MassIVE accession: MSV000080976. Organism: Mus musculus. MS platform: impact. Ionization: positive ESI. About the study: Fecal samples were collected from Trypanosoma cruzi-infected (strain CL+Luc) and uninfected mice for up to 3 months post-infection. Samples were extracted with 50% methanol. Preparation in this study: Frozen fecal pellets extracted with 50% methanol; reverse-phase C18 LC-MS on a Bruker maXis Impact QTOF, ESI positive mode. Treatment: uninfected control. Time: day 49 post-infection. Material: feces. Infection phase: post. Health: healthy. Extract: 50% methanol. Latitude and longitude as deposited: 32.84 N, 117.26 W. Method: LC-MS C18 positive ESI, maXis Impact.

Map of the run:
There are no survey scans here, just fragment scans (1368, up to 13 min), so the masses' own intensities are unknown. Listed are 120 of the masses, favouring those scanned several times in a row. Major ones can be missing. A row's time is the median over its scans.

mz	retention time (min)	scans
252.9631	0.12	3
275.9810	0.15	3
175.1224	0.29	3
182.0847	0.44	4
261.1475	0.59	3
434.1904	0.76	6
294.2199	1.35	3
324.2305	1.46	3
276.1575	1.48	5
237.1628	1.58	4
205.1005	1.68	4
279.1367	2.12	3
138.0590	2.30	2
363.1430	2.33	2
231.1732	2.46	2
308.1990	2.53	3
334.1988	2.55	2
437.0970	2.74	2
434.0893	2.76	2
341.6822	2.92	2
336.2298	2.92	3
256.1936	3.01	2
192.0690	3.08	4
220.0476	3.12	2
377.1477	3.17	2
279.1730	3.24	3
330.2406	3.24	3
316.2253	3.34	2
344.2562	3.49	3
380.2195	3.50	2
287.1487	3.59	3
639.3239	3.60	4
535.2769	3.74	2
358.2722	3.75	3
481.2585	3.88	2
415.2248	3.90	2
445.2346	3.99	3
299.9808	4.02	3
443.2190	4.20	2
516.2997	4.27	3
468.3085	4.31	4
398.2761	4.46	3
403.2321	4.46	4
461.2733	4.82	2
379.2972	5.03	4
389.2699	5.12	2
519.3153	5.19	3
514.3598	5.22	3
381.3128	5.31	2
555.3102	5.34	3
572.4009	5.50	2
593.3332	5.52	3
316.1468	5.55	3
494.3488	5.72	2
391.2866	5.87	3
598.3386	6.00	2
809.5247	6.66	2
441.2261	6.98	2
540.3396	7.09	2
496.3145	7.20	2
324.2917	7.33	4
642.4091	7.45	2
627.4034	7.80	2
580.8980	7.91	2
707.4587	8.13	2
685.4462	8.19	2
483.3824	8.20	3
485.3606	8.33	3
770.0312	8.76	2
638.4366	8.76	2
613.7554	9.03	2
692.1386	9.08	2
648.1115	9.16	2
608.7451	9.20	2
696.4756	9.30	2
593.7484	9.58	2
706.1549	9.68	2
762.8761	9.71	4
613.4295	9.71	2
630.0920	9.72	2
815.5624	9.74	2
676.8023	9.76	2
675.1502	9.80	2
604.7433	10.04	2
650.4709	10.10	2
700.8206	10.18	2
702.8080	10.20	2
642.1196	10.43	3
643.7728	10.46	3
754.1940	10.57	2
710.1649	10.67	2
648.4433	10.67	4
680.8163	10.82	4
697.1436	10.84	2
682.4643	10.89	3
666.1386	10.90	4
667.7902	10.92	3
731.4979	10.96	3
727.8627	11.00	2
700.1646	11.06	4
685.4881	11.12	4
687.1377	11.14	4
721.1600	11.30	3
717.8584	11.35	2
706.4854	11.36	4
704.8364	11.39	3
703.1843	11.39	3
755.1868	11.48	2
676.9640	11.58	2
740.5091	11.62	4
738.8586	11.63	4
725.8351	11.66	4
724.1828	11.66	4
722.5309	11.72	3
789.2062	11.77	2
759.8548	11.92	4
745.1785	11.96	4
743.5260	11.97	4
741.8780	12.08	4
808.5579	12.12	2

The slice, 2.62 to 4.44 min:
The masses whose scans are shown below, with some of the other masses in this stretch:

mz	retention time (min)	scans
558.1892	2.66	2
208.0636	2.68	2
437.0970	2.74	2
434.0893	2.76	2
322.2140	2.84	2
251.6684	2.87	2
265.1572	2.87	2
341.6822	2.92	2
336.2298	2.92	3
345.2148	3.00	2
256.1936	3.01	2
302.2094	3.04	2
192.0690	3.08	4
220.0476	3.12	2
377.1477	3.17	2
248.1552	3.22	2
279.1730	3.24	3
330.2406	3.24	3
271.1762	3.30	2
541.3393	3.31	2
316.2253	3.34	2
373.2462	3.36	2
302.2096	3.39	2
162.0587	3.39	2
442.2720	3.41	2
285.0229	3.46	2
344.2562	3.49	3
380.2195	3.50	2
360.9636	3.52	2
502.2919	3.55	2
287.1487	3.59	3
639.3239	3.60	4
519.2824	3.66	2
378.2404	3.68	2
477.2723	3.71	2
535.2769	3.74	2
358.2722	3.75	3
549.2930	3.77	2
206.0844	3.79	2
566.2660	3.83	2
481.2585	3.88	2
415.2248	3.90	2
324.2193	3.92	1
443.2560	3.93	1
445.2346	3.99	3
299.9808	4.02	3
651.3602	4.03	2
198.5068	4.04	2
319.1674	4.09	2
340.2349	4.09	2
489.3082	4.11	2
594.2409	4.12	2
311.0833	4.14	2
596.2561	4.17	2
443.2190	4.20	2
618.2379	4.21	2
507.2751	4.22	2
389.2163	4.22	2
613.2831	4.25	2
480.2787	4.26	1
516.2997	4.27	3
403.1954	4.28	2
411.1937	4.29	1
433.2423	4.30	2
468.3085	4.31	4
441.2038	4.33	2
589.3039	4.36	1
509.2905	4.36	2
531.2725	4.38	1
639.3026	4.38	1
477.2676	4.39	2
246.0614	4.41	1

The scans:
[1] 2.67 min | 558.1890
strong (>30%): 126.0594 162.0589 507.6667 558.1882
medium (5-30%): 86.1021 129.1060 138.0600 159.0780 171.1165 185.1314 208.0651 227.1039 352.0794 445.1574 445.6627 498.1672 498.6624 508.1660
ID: Mass differences fit C2H4O2 to 498.1672. Formula: undetermined. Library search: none.

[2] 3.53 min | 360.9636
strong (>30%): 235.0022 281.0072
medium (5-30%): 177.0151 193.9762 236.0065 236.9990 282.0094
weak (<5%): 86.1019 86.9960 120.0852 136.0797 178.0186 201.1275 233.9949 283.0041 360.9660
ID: Likely Sulfoluciferin, O=C(O)C1CSC(c2nc3ccc(OS(=O)(=O)O)cc3s2)=N1 (C11H8N2O6S3, [M+H]+). Likely class: Carboxylic acids and derivatives.
Peak formulas, by exact mass:
- 360.9660 precursor
- 283.0041 C10H7N2O6S+ loss of CH2S2
- 281.0072 C11H9N2O3S2+ (*Oc1ccc2nc(C3=NC(C(=O)O)CS3)sc2c1)
- 236.9990 C9H5N2O4S+ loss of C2H4O2S2
Candidates for C11H8N2O6S3 [M+H]+, with the chance of each:
- 0.79 Sulfoluciferin, O=C(O)C1CSC(c2nc3ccc(OS(=O)(=O)O)cc3s2)=N1
- 0.21 something else

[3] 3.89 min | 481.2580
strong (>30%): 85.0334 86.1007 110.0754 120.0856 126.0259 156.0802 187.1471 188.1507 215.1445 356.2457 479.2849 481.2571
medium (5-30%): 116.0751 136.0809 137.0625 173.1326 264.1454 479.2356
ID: Ion C21H41N2O8S+, likely [M+H]+ of C21H40N2O8S; structure open. Likely class: Fatty Acyls. This scan alone may not settle the call.
Peak formulas, by exact mass:
- 481.2571 precursor
- 356.2457 C19H34NO5+ loss of C2H7NO3S
- 215.1445 C15H19O+
- 187.1471 C9H19N2O2+
- 173.1326 C13H17+
- 137.0625 C8H9O2+
- 136.0809 C5H14NOS+
- 120.0856 C5H14NS+
Candidates for C21H40N2O8S [M+H]+, with the chance of each:
- 0.18 C[N+](C)(C)CC(CC(=O)[O-])OC(=O)CCCCCCCCCCC(=O)NCCS(=O)(=O)O (in silico)
- 0.82 something else

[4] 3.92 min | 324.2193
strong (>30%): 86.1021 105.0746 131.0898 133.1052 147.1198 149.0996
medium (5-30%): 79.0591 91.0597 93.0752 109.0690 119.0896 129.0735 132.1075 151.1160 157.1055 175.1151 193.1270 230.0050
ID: Tentative composition C18H30NO4+. This scan alone may not settle the call. Much of the strong signal is not assigned to this ion.

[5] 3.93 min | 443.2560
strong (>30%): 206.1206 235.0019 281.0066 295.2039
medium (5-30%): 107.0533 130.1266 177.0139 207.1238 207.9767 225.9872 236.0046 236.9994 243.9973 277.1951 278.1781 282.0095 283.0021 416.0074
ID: Tentative composition C25H35N2O5+. This scan alone may not settle the call. Much of the strong signal is not assigned to this ion.

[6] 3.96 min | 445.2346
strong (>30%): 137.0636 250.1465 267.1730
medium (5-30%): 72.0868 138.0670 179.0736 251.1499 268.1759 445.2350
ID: Tentatively JBIR-94, COc1cc(CCC(=O)NCCCCNC(=O)CCc2ccc(O)c(OC)c2)ccc1O (C24H32N2O6, [M+H]+).
Peak formulas, by exact mass:
- 445.2350 precursor
- 267.1730 C14H23N2O3+ loss of C10H10O3
- 250.1465 C14H20NO3+ loss of C10H13NO3
- 179.0736 C10H11O3+
Candidates for C24H32N2O6 [M+H]+, with the chance of each:
- 0.67 JBIR-94, COc1cc(CCC(=O)NCCCCNC(=O)CCc2ccc(O)c(OC)c2)ccc1O
- 0.33 something else

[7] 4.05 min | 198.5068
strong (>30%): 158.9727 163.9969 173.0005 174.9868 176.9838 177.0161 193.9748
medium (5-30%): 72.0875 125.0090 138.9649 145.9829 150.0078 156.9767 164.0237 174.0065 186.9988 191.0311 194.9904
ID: Likely inorganic or metal-containing ion. This scan alone may not settle the call.

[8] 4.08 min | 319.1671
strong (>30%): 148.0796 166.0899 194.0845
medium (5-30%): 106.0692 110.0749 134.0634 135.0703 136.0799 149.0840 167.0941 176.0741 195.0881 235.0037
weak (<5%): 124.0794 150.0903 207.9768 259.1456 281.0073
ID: Composition C17H23N2O4+; not identified further. This scan alone may not settle the call. Much of the strong signal is not assigned to this ion.

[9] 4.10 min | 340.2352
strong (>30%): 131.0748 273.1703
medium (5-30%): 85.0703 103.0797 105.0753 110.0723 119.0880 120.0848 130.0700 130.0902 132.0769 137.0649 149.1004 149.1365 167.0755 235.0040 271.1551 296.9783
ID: Tentative composition C15H34NO7+. Another ion of the same compound would help confirm this.
Peak formulas, by exact mass:
- 273.1703 C14H25O5+
- 119.0880 C9H11+

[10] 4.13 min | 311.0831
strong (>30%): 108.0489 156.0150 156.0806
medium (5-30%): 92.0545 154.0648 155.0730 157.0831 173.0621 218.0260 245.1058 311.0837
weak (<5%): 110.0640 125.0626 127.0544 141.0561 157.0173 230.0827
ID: Likely Sulfadimethoxine, COc1cc(NS(=O)(=O)c2ccc(N)cc2)nc(OC)n1 (C12H14N4O4S, [M+H]+).
Peak formulas, by exact mass:
- 311.0837 precursor
- 245.1058 C12H13N4O2+ loss of H2O2S
- 218.0260 C6H8N3O4S+ (*S(=O)(=O)Nc1cc(OC)nc(OC)n1)
- 156.0806 C11H10N+ loss of CH5N3O4S
- 155.0730 C8H11O3+ loss of C4H4N4OS
- 127.0544 C10H7+ loss of C2H8N4O4S
- 108.0489 C3H10NOS+
- 92.0545 C3H10NS+
Candidates for C12H14N4O4S [M+H]+, with the chance of each:
- 0.79 Sulfadimethoxine, COc1cc(NS(=O)(=O)c2ccc(N)cc2)nc(OC)n1
- 0.09 sulphamoprine, COc1cc(OC)nc(NS(=O)(=O)c2ccc(N)cc2)n1
- 0.05 Sulfadoxine, COc1ncnc(NS(=O)(=O)c2ccc(N)cc2)c1OC
- 0.07 something else

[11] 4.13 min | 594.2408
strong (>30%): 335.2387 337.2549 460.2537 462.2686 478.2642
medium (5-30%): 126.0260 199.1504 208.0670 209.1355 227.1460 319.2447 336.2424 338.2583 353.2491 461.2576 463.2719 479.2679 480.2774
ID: Tentative composition C26H44NO10S2+.
Peak formulas, by exact mass:
- 353.2491 C24H33O2+
- 337.2549 C24H33O+
- 335.2387 C24H31O+
- 319.2447 C24H31+
- 227.1460 C16H19O+
- 209.1355 C16H17+
- 208.0670 C7H14NO4S+
- 199.1504 C15H19+

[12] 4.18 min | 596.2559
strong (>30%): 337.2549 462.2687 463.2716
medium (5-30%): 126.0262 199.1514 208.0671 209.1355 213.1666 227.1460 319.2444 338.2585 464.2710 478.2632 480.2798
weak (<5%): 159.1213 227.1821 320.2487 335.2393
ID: Tentatively 3-Sulfocholyltaurine, CC(CCC(=O)NCCS(=O)(=O)O)C1CCC2C3C(O)CC4CC(OS(=O)(=O)O)CCC4(C)C3CC(O)C12C or a related isomer (C26H45NO10S2, [M+H]+).
Peak formulas, by exact mass:
- 337.2549 C24H33O+
- 319.2444 C24H31+
- 227.1821 C17H23+
- 227.1460 C16H19O+
- 213.1666 C16H21+
- 209.1355 C16H17+
- 208.0671 C7H14NO4S+
Candidates for C26H45NO10S2 [M+H]+, with the chance of each:
- 0.40 3-Sulfocholyltaurine, CC(CCC(=O)NCCS(=O)(=O)O)C1CCC2C3C(O)CC4CC(OS(=O)(=O)O)CCC4(C)C3CC(O)C12C
- 0.13 CC(CCC(=O)NCCS(=O)(=O)O)C1CCC2C3C(OS(=O)(=O)O)CC4CC(O)CCC4(C)C3CC(O)C12C
- 0.06 CC(CCC(=O)NCCS(=O)(=O)O)C1CCC2C3C(OS(=O)(=O)O)C(O)C4CC(O)CCC4(C)C3CCC12C
- 0.41 something else

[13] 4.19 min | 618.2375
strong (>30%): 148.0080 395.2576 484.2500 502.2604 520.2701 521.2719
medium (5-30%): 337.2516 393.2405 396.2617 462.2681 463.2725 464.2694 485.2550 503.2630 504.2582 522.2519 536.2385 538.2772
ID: Comes out with scan 12, and the two masses fit one molecule, C26H45NO10S2, as [M+H]+ there and [M+Na]+ here. Tentatively 3-Sulfocholyltaurine, CC(CCC(=O)NCCS(=O)(=O)O)C1CCC2C3C(O)CC4CC(OS(=O)(=O)O)CCC4(C)C3CC(O)C12C or a related isomer (C26H45NO10S2, [M+Na]+).
Peak formulas, by exact mass:
- 538.2772 C24H44NO10S+ loss of C2HNaS
- 522.2519 C25H41NNaO7S+ loss of CH4O3S
- 337.2516 C22H34NaO+
- 148.0080 C4H6NO3S+
Candidates for C26H45NO10S2 [M+Na]+, with the chance of each:
- 0.13 3-Sulfocholyltaurine, CC(CCC(=O)NCCS(=O)(=O)O)C1CCC2C3C(O)CC4CC(OS(=O)(=O)O)CCC4(C)C3CC(O)C12C
- 0.09 CC(CCC(=O)NCCS(=O)(=O)O)C1CCC2C3C(OS(=O)(=O)O)CC4CC(O)CCC4(C)C3CC(O)C12C
- 0.07 CC(CCC(=O)NCCS(=O)(=O)O)C1CCC2C3C(OS(=O)(=O)O)C(O)C4CC(O)CCC4(C)C3CCC12C
- 0.71 something else

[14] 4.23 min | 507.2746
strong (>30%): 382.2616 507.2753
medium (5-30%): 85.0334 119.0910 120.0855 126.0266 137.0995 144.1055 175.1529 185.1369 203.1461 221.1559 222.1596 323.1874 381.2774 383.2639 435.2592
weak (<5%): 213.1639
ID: Tentative composition C23H43N2O8S+.
Peak formulas, by exact mass:
- 507.2753 precursor
- 435.2592 C20H39N2O6S+ loss of C3H4O2
- 382.2616 C21H36NO5+ loss of C2H7NO3S
- 381.2774 C21H37N2O4+ loss of C2H6O4S
- 221.1559 C14H21O2+
- 203.1461 C14H19O+
- 185.1369 C11H21S+
- 120.0855 C5H14NS+
- 119.0910 C6H15S+

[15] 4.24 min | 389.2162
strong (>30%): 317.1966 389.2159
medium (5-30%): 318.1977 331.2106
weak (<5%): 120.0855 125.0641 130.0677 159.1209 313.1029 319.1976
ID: Tentatively CCCCOCCOCCOCCOCCOCCOCCC(=O)O (C17H34O8, [M+Na]+). This scan alone may not settle the call.
Peak formulas, by exact mass:
- 389.2159 precursor
- 331.2106 C15H32NaO6+ loss of C2H2O2
Candidates for C17H34O8 [M+Na]+, with the chance of each:
- 0.64 CCCCOCCOCCOCCOCCOCCOCCC(=O)O
- 0.36 something else

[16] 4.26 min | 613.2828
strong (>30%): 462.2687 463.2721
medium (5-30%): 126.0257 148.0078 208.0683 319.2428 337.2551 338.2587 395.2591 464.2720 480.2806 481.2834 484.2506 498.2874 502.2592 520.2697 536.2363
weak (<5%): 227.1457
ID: Comes out with scan 12, and the two masses fit one molecule, C26H45NO10S2, as [M+H]+ there and [M+NH4]+ here. Tentatively 3-Sulfocholyltaurine, CC(CCC(=O)NCCS(=O)(=O)O)C1CCC2C3C(O)CC4CC(OS(=O)(=O)O)CCC4(C)C3CC(O)C12C or a related isomer (C26H45NO10S2, [M+NH4]+). This scan alone may not settle the call.
Peak formulas, by exact mass:
- 536.2363 C24H42NO8S2+ loss of C2H7NO2
- 520.2697 C21H46NO9S2+ loss of C5H3NO
- 502.2592 C21H44NO8S2+ loss of C5H5NO2
- 148.0078 C4H6NO3S+
Candidates for C26H45NO10S2 [M+NH4]+, with the chance of each:
- 0.22 3-Sulfocholyltaurine, CC(CCC(=O)NCCS(=O)(=O)O)C1CCC2C3C(O)CC4CC(OS(=O)(=O)O)CCC4(C)C3CC(O)C12C
- 0.11 CC(CCC(=O)NCCS(=O)(=O)O)C1CCC2C3C(OS(=O)(=O)O)CC4CC(O)CCC4(C)C3CC(O)C12C
- 0.67 something else

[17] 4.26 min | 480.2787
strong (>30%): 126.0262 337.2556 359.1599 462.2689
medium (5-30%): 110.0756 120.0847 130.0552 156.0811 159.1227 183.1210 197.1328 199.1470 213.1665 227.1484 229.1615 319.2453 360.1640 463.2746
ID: Tentative composition C26H42NO5S+. Much of the strong signal is not assigned to this ion.

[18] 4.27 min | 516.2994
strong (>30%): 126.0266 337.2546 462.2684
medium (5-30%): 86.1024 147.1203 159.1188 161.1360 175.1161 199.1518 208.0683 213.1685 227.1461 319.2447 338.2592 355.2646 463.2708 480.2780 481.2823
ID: Composition C26H46NO7S+; not identified further.
Peak formulas, by exact mass:
- 480.2780 C26H42NO5S+ loss of 2 H2O
- 355.2646 C24H35O2+
- 337.2546 C24H33O+
- 319.2447 C24H31+
- 227.1461 C16H19O+
- 213.1685 C13H25S+
- 175.1161 C9H19OS+
- 161.1360 C9H21S+
- 159.1188 C12H15+
- 147.1203 C8H19S+

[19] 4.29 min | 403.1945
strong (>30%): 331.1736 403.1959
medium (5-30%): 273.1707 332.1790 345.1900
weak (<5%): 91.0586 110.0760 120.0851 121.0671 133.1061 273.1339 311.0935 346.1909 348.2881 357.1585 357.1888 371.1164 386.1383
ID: Ion C17H32NaO9+, likely [M+Na]+ of C17H32O9; structure open.
Peak formulas, by exact mass:
- 403.1959 precursor
- 345.1900 C15H30NaO7+ loss of C2H2O2
- 331.1736 C14H28NaO7+ loss of C3H4O2
Candidates for C17H32O9 [M+Na]+, with the chance of each:
- 0.21 C=CCOCCOCCOCCOCCOCCOCCOCC(=O)O
- 0.13 C=COCCOCCOCCOCCOCCOCCOCCC(=O)O
- 0.04 C=CC(=O)OCCOCCOCCOCCOCCOCCOCCO
- 0.62 something else

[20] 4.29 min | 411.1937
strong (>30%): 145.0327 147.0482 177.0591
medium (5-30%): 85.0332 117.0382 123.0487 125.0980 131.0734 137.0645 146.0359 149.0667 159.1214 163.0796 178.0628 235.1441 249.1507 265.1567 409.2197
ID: Composition C23H27N2O5+; not identified further. This scan alone may not settle the call.

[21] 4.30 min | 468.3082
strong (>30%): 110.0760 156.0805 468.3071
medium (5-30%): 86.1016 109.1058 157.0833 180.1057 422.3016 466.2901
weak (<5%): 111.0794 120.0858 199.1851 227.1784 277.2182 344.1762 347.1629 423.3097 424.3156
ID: Ion C24H42N3O6+, likely [M+H]+ of C24H41N3O6; structure open. This scan alone may not settle the call.
Peak formulas, by exact mass:
- 468.3071 precursor
- 422.3016 C23H40N3O4+ loss of CH2O2

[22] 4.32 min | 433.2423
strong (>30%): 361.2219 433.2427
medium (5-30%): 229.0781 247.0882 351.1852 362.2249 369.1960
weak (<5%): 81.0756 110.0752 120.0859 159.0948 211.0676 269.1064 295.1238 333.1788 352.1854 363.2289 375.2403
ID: Tentative composition C19H38NaO9+.
Candidates for C19H38O9 [M+Na]+, with the chance of each:
- 0.22 CCCCOCCOCCOCCOCCOCCOCCOCCC(=O)O
- 0.78 something else

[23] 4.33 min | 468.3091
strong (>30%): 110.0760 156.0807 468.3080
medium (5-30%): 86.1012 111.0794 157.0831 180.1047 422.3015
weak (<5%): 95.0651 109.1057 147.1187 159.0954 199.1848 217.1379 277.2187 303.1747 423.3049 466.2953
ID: Ion C24H42N3O6+, likely [M+H]+ of C24H41N3O6; structure open. This scan alone may not settle the call.
Peak formulas, by exact mass:
- 468.3080 precursor
- 422.3015 C23H40N3O4+ loss of CH2O2
- 277.2187 C18H29O2+ loss of C6H13N3O4
- 217.1379 C13H17N2O+
- 180.1047 C10H14NO2+
- 156.0807 C11H10N+

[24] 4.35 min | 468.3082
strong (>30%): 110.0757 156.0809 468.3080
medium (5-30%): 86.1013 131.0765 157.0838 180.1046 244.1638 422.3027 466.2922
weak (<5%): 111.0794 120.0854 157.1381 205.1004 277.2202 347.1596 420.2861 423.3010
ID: Ion C24H42N3O6+, likely [M+H]+ of C24H41N3O6; structure open. This scan alone may not settle the call.
Peak formulas, by exact mass:
- 468.3080 precursor
- 422.3027 C23H40N3O4+ loss of CH2O2
- 420.2861 C23H38N3O4+ loss of CH4O2
- 205.1004 C11H13N2O2+
- 180.1046 C10H14NO2+
- 156.0809 C11H10N+

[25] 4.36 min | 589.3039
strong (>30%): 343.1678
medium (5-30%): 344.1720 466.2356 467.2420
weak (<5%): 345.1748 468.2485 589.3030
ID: Tentatively C=CC1=C(C)C(CC2=NC(=Cc3[nH]c(CC4NC(=O)C(C)=C4CC)c(C)c3CCC(=O)O)C(CCC(=O)O)=C2C)NC1=O (C33H40N4O6, [M+H]+).
Peak formulas, by exact mass:
- 589.3030 precursor
- 467.2420 C30H31N2O3+ loss of C3H10N2O3
- 466.2356 C26H32N3O5+ loss of C7H9NO
Candidates for C33H40N4O6 [M+H]+, with the chance of each:
- 0.58 C=CC1=C(C)C(CC2=NC(=Cc3[nH]c(CC4NC(=O)C(C)=C4CC)c(C)c3CCC(=O)O)C(CCC(=O)O)=C2C)NC1=O
- 0.42 something else

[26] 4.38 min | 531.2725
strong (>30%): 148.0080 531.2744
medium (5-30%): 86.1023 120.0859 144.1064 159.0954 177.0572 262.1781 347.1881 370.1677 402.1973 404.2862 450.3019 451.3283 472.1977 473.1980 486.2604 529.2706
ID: Ion C23H44N2NaO8S+, likely [M+Na]+ of C23H44N2O8S; structure open.
Peak formulas, by exact mass:
- 473.1980 C19H34N2NaO8S+ loss of C4H10
- 472.1977 C20H35NNaO8S+ loss of C3H9N
- 404.2862 C21H42NO4S+ loss of C2H2NNaO4
- 370.1677 C16H29NNaO5S+ loss of C7H15NO3
- 177.0572 C10H9O3+
- 159.0954 C7H15N2S+
- 148.0080 C4H6NO3S+
- 120.0859 C5H14NS+
Candidates for C23H44N2O8S [M+Na]+, with the chance of each:
- 0.20 C[N+](C)(C)CC(CC(=O)[O-])OC(=O)CCCCCCCCCCCCC(=O)NCCS(=O)(=O)O (in silico)
- 0.80 something else

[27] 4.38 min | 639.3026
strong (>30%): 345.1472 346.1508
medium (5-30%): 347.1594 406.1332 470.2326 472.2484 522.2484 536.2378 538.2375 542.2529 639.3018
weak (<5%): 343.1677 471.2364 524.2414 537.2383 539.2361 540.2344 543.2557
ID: Ion C33H43N4O9+, likely [M+H]+ of C33H42N4O9; structure open. This scan alone may not settle the call.
Peak formulas, by exact mass:
- 542.2529 C28H36N3O8+ loss of C5H7NO
- 540.2344 C28H34N3O8+ loss of C5H9NO
- 538.2375 C32H32N3O5+
- 536.2378 C30H34NO8+ loss of C3H9N3O
- 524.2414 C28H34N3O7+ loss of C5H9NO2
- 406.1332 C23H20NO6+

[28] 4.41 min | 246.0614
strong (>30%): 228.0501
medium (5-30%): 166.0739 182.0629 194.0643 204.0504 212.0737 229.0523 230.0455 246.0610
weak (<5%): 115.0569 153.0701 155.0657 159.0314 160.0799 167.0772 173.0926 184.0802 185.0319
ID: Ion C13H12NO2S+, likely [M+H]+ of C13H11NO2S; structure open. This scan alone may not settle the call.
Peak formulas, by exact mass:
- 246.0610 precursor
- 228.0501 C13H10NOS+ loss of H2O
- 212.0737 C13H10NO2+ loss of H2S
- 204.0504 C11H10NOS+ loss of C2H2O
- 182.0629 C12H8NO+ loss of CH4OS

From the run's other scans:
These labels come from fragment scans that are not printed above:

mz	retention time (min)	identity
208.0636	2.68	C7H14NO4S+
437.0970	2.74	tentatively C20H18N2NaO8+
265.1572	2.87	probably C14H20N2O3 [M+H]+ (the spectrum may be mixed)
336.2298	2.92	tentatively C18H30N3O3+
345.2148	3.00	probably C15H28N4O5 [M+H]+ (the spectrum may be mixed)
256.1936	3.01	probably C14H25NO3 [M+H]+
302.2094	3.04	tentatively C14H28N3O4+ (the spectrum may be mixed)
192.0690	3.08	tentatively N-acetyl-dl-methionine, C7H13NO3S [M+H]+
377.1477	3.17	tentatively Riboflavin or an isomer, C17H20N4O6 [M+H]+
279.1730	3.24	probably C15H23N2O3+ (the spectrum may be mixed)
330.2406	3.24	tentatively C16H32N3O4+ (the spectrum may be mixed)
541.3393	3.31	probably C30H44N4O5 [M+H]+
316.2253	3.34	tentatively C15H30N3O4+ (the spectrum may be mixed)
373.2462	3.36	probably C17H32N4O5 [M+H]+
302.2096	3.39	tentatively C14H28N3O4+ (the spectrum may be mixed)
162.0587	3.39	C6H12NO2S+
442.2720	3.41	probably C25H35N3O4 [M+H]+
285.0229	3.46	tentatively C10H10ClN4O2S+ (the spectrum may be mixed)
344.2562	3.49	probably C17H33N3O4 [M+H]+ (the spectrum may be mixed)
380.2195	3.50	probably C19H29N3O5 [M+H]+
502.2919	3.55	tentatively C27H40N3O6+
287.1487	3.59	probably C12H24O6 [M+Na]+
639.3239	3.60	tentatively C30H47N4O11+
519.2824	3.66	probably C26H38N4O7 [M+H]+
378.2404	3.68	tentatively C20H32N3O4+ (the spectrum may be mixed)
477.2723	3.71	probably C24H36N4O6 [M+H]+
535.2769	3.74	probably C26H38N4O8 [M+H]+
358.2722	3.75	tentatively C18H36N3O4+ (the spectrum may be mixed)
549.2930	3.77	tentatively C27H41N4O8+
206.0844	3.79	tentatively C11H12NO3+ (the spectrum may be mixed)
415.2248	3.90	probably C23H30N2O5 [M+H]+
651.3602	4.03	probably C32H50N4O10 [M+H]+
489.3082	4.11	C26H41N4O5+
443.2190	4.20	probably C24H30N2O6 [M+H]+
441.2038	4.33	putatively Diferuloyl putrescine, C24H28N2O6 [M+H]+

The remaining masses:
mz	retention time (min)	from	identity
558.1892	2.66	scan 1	unlabelled
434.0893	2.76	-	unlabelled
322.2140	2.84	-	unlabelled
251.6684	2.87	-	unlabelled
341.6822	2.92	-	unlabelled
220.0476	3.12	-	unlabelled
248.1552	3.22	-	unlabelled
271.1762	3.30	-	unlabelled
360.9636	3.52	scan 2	likely Sulfoluciferin, C11H8N2O6S3 [M+H]+
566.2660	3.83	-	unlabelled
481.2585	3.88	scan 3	probably C21H40N2O8S [M+H]+
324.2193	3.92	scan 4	tentatively C18H30NO4+ (the spectrum may be mixed)
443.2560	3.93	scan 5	tentatively C25H35N2O5+ (the spectrum may be mixed)
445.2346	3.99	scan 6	tentatively JBIR-94, C24H32N2O6 [M+H]+
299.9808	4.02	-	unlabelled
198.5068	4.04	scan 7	probably an inorganic or metal-containing ion
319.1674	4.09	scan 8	probably C17H23N2O4+ (the spectrum may be mixed)
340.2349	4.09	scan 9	tentatively C15H34NO7+
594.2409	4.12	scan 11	tentatively C26H44NO10S2+
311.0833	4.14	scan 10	likely Sulfadimethoxine, C12H14N4O4S [M+H]+, often an added standard
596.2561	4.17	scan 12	tentatively 3-Sulfocholyltaurine or an isomer, C26H45NO10S2 [M+H]+
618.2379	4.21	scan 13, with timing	probably [M+Na]+ of the molecule that gives 596.2561 (tentatively 3-Sulfocholyltaurine or an isomer)
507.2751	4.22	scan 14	tentatively C23H43N2O8S+
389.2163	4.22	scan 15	tentatively CCCCOCCOCCOCCOCCOCCOCCC(=O)O, C17H34O8 [M+Na]+, usually a lab contaminant
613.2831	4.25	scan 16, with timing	probably [M+NH4]+ of the molecule that gives 596.2561 (tentatively 3-Sulfocholyltaurine or an isomer)
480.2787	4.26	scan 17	tentatively C26H42NO5S+ (the spectrum may be mixed)
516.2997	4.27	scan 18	C26H46NO7S+
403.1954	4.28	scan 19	probably C17H32O9 [M+Na]+
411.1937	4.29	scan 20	probably C23H27N2O5+
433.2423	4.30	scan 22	tentatively C19H38NaO9+
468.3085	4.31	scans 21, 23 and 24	probably C24H41N3O6 [M+H]+
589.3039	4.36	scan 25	tentatively C=CC1=C(C)C(CC2=NC(=Cc3[nH]c(CC4NC(=O)C(C)=C4CC)c(C)c3CCC(=O)O)C(CCC(=O)O)=C2C)NC1=O, C33H40N4O6 [M+H]+
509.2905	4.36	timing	probably [M+H]+ of the molecule that gives 531.2725 (C23H44N2O8S)
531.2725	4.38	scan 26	probably C23H44N2O8S [M+Na]+
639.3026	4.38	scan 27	probably C33H42N4O9 [M+H]+
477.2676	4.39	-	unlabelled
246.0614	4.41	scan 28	probably C13H11NO2S [M+H]+

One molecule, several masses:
- At 4.17 min, 3 masses probably come from one molecule, tentatively 3-Sulfocholyltaurine or an isomer (C26H45NO10S2): 596.2561 [M+H]+, 618.2379 [M+Na]+ and 613.2831 [M+NH4]+.
- At 4.38 min, 2 masses probably come from one molecule, C23H44N2O8S: 531.2725 [M+Na]+ and 509.2905 [M+H]+.